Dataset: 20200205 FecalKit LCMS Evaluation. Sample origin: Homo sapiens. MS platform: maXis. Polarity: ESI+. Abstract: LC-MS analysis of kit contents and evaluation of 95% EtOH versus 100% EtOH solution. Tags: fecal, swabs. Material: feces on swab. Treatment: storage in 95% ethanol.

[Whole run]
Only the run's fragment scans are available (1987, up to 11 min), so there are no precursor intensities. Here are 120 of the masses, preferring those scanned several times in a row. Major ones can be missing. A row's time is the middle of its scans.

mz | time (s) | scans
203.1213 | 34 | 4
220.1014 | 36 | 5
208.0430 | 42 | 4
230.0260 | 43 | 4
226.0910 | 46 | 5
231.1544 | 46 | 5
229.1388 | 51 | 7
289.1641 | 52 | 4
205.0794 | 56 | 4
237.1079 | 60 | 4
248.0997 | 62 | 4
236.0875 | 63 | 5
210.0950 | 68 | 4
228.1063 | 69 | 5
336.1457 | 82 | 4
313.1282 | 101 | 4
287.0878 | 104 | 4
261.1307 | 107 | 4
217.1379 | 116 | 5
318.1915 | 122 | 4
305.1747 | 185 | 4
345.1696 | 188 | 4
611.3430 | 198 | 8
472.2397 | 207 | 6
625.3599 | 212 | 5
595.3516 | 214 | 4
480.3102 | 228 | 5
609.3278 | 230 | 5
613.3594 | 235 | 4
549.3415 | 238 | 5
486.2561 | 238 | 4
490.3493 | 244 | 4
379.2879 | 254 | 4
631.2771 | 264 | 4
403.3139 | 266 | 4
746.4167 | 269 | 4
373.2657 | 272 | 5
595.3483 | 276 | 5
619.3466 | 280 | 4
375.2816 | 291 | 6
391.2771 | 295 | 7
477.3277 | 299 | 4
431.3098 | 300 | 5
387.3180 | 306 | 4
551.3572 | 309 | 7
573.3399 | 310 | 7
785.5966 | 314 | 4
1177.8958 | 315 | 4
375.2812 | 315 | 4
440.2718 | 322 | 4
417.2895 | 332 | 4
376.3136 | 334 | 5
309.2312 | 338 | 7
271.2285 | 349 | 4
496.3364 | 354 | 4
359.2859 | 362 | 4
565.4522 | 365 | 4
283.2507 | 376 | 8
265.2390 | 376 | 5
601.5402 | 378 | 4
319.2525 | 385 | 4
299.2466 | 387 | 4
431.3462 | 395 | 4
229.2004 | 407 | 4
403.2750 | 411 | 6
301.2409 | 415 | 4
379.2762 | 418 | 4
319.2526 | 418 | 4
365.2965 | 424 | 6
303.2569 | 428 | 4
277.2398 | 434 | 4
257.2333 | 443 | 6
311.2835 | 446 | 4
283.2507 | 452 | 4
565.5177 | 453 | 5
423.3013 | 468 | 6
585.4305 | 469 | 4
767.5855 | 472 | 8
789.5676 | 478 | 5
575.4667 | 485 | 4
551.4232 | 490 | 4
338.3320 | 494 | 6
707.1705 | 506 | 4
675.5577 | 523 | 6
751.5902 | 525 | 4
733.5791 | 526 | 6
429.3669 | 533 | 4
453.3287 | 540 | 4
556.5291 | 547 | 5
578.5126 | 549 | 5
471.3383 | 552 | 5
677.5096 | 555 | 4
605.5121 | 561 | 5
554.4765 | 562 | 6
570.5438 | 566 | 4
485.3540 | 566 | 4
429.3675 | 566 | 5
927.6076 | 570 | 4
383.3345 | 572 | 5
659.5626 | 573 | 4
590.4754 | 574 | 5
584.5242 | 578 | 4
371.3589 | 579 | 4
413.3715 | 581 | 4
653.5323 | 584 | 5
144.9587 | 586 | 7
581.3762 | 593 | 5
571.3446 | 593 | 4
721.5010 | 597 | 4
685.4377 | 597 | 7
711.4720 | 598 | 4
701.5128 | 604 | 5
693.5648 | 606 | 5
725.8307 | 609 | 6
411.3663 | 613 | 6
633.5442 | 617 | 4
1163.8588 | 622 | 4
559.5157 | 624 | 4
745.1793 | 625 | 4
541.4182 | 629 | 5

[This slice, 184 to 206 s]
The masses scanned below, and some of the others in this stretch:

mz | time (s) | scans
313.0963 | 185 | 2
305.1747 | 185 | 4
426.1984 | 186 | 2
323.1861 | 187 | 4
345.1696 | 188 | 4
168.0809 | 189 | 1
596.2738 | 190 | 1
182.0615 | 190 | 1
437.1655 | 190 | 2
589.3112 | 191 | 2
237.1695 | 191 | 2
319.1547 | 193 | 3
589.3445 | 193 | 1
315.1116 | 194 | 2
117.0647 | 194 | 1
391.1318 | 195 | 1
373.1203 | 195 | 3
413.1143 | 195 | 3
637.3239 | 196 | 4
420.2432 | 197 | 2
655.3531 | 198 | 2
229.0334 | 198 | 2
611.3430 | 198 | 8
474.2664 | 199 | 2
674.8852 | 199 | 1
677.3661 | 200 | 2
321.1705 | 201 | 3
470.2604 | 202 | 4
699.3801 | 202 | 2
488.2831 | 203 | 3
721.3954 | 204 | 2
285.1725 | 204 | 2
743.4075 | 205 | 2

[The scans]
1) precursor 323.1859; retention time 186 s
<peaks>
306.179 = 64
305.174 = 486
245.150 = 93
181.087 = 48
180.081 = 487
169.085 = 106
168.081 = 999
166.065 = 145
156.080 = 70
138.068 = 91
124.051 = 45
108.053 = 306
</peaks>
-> Tentative composition C18H27O5+. This ion alone may not settle the call. Much of the strong signal is not assigned to this ion.

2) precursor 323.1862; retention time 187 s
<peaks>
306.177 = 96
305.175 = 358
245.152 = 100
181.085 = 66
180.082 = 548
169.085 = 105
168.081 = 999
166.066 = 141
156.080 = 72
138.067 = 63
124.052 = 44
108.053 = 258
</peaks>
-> Tentative composition C18H27O5+. This ion alone may not settle the call. Much of the strong signal is not assigned to this ion.

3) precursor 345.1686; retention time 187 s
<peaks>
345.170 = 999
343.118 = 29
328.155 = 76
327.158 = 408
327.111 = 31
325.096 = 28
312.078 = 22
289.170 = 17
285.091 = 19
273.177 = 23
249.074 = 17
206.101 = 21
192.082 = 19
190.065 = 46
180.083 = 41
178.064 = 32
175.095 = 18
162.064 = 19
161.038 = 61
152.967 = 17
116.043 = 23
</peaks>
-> Unassigned.

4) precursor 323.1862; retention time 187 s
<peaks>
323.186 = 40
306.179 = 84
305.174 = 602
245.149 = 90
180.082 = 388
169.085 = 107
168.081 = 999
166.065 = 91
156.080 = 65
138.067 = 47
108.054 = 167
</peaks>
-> Tentative composition C18H27O5+. This ion alone may not settle the call. Much of the strong signal is not assigned to this ion.

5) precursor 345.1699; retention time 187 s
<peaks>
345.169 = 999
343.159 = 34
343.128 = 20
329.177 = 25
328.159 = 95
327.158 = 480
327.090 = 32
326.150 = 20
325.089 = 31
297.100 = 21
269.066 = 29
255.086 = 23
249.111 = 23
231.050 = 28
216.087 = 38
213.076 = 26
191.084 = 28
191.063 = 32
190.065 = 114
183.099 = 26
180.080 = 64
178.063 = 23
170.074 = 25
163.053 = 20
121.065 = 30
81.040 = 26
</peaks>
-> Tentative composition C18H26NaO5+. A better scan would help confirm this.
Candidates for C18H26O5 [M+Na]+, with the chance of each:
  Zeranol, CC1CCCC(O)CCCCCc2cc(O)cc(O)c2C(=O)O1, p=0.25
  not listed, p=0.75
Annotated peaks:
  121.065 C8H9O+
  163.053 C13H7+
  183.099 C8H16NaO3+
  213.076 C10H13O5+
  249.111 C12H18NaO4+ (loss of C6H8O)
  327.158 C18H24NaO4+ (loss of H2O)
  345.169 precursor

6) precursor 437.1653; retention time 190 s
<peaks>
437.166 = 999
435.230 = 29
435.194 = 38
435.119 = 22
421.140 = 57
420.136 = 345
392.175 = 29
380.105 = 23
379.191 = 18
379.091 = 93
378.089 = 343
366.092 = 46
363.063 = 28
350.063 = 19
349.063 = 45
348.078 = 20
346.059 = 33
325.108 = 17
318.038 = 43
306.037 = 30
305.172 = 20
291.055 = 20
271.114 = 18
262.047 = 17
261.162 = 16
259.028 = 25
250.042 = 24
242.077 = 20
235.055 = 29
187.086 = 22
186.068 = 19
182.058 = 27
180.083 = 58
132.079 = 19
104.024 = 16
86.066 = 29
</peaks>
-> Ranked ion formulas (unconfirmed): C20H23F2N4O5+ 0.14. Neutral losses: NH3 to 420.136, C3H9N to 378.089.

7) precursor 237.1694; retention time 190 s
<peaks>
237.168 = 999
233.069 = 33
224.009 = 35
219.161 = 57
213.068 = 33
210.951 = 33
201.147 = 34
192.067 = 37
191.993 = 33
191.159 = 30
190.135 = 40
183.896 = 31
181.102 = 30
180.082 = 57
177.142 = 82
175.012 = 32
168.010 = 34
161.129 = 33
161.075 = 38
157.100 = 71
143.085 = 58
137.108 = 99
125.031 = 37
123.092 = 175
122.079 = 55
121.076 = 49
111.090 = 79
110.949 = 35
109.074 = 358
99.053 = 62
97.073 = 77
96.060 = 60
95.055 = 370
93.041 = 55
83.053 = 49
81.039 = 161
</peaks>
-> Fragments with one fitting formula: 137.108 C8H13N2+, 123.092 C7H11N2+, 121.076 C7H9N2+.

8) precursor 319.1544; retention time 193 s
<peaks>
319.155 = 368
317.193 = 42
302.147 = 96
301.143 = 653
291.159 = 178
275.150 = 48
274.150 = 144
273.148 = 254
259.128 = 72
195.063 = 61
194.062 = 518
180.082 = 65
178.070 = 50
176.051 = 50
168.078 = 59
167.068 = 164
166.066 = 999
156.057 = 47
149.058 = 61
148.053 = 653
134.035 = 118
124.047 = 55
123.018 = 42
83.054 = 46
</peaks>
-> Neutral losses: H2O to 301.143, CO to 291.159, CH2O2 to 273.148.

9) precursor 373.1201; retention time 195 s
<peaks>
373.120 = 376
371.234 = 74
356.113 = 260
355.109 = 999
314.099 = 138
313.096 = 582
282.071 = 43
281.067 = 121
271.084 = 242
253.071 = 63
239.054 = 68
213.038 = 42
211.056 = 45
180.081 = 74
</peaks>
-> Tentative composition C22H17N2O4+.
Annotated peaks:
  180.081 C13H10N+
  271.084 C15H13NO4+•
  313.096 C20H13N2O2+ (loss of C2H4O2)
  355.109 C22H15N2O3+ (loss of H2O)
  373.120 precursor

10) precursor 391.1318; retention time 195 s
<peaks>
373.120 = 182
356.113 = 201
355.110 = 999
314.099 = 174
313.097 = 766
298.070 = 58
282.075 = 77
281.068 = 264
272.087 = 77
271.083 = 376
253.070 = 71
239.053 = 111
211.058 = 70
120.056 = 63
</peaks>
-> Neutral losses: H2O to 373.120, 2 H2O to 355.110.

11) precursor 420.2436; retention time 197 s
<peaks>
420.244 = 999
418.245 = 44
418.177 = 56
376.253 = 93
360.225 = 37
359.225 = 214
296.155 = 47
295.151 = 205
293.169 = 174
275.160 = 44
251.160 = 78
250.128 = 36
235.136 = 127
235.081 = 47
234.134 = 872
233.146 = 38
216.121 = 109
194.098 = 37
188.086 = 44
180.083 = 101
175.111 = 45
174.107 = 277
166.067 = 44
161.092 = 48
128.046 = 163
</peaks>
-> Neutral losses: CO2 to 376.253. Fragments with one fitting formula: 161.092 C6H13N2O3+.

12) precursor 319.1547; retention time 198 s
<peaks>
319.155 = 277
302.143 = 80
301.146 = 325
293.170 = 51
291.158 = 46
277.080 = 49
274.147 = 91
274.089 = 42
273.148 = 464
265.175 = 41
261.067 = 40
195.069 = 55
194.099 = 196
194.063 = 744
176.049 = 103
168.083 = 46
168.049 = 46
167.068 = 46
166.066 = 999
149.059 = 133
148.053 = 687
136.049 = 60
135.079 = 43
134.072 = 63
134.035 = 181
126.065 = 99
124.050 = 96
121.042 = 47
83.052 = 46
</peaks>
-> Ranked ion formulas (unconfirmed): C11H23N6O3S+ 0.13. Neutral losses: CH2O2 to 273.148. Fragments with one fitting formula: 126.065 C5H8N3O+, 124.050 C5H6N3O+.

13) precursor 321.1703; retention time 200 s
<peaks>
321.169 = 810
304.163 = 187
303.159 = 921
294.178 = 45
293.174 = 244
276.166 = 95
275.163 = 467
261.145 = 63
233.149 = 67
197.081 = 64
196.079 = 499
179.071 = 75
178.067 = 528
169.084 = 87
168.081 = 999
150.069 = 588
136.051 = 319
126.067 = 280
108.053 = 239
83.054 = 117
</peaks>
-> Tentative composition C18H25O5+. This spectrum alone may not be enough to confirm it.

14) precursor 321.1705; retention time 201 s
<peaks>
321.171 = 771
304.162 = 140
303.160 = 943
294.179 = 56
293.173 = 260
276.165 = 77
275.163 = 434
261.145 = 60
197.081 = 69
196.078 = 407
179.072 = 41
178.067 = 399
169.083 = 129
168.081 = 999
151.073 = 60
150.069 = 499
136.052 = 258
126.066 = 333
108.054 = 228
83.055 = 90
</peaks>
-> Tentative composition C18H25O5+. This spectrum alone may not be enough to confirm it.

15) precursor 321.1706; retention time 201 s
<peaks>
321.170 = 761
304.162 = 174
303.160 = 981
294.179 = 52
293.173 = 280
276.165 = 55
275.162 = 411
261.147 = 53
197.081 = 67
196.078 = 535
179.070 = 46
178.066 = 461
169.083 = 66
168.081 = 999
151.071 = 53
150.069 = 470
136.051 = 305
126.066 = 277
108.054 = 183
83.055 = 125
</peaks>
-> Neutral losses: CO to 293.173. Fragments with one fitting formula: 126.066 C5H8N3O+.

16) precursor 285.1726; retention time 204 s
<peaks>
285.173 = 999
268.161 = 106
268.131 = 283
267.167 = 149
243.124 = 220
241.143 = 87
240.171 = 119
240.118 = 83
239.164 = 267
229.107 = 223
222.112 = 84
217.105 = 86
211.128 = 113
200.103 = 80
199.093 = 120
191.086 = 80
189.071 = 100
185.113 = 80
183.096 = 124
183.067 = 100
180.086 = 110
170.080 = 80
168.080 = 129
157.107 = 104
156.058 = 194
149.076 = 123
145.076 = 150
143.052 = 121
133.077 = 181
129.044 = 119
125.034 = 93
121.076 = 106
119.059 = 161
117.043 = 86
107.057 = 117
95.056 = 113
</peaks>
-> Ranked ion formulas (unconfirmed): C15H25O5+ 0.13. Neutral losses: C3H6 to 243.124. Fragments with one fitting formula: 145.076 C9H9N2+, 121.076 C7H9N2+.

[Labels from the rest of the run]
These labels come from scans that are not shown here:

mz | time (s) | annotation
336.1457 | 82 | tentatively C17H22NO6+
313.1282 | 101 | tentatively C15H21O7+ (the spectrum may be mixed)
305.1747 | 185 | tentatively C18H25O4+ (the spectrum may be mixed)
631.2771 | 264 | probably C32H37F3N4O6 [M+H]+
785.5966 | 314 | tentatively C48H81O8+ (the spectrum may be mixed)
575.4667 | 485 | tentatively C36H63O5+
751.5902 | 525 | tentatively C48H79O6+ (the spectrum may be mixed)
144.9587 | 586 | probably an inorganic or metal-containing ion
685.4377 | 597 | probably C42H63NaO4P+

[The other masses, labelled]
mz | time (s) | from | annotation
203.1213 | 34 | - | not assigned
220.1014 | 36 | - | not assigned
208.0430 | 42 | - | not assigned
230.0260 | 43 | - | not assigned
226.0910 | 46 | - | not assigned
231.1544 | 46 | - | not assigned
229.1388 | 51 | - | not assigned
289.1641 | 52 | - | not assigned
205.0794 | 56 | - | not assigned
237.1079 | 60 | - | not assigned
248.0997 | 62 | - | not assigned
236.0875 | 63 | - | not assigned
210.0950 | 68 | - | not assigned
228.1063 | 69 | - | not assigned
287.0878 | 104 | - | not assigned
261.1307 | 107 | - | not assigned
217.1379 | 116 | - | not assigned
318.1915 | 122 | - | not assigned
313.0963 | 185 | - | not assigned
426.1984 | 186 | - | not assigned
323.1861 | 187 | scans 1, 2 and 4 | tentatively C18H27O5+ (the spectrum may be mixed)
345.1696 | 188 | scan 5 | tentatively C18H26NaO5+
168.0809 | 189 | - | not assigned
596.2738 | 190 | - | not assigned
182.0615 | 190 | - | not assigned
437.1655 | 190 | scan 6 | not assigned
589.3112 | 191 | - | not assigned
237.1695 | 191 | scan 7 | not assigned
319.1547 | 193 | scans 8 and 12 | not assigned
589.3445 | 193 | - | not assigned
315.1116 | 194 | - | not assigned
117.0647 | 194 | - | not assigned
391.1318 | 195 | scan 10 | not assigned
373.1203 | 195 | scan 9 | tentatively C22H17N2O4+
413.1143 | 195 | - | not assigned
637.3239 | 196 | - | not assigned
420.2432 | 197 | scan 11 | not assigned
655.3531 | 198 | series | probably an ethoxylated polymer, in a series with steps of C2H4O
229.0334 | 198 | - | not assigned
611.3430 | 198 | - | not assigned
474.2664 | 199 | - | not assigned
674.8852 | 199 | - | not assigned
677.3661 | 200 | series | probably an ethoxylated polymer, in a series with steps of C2H4O
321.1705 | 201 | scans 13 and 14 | tentatively C18H25O5+
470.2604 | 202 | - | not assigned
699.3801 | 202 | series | probably an ethoxylated polymer, in a series with steps of C2H4O
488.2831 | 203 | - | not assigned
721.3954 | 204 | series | probably an ethoxylated polymer, in a series with steps of C2H4O
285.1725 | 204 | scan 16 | not assigned
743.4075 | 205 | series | probably an ethoxylated polymer, in a series with steps of C2H4O
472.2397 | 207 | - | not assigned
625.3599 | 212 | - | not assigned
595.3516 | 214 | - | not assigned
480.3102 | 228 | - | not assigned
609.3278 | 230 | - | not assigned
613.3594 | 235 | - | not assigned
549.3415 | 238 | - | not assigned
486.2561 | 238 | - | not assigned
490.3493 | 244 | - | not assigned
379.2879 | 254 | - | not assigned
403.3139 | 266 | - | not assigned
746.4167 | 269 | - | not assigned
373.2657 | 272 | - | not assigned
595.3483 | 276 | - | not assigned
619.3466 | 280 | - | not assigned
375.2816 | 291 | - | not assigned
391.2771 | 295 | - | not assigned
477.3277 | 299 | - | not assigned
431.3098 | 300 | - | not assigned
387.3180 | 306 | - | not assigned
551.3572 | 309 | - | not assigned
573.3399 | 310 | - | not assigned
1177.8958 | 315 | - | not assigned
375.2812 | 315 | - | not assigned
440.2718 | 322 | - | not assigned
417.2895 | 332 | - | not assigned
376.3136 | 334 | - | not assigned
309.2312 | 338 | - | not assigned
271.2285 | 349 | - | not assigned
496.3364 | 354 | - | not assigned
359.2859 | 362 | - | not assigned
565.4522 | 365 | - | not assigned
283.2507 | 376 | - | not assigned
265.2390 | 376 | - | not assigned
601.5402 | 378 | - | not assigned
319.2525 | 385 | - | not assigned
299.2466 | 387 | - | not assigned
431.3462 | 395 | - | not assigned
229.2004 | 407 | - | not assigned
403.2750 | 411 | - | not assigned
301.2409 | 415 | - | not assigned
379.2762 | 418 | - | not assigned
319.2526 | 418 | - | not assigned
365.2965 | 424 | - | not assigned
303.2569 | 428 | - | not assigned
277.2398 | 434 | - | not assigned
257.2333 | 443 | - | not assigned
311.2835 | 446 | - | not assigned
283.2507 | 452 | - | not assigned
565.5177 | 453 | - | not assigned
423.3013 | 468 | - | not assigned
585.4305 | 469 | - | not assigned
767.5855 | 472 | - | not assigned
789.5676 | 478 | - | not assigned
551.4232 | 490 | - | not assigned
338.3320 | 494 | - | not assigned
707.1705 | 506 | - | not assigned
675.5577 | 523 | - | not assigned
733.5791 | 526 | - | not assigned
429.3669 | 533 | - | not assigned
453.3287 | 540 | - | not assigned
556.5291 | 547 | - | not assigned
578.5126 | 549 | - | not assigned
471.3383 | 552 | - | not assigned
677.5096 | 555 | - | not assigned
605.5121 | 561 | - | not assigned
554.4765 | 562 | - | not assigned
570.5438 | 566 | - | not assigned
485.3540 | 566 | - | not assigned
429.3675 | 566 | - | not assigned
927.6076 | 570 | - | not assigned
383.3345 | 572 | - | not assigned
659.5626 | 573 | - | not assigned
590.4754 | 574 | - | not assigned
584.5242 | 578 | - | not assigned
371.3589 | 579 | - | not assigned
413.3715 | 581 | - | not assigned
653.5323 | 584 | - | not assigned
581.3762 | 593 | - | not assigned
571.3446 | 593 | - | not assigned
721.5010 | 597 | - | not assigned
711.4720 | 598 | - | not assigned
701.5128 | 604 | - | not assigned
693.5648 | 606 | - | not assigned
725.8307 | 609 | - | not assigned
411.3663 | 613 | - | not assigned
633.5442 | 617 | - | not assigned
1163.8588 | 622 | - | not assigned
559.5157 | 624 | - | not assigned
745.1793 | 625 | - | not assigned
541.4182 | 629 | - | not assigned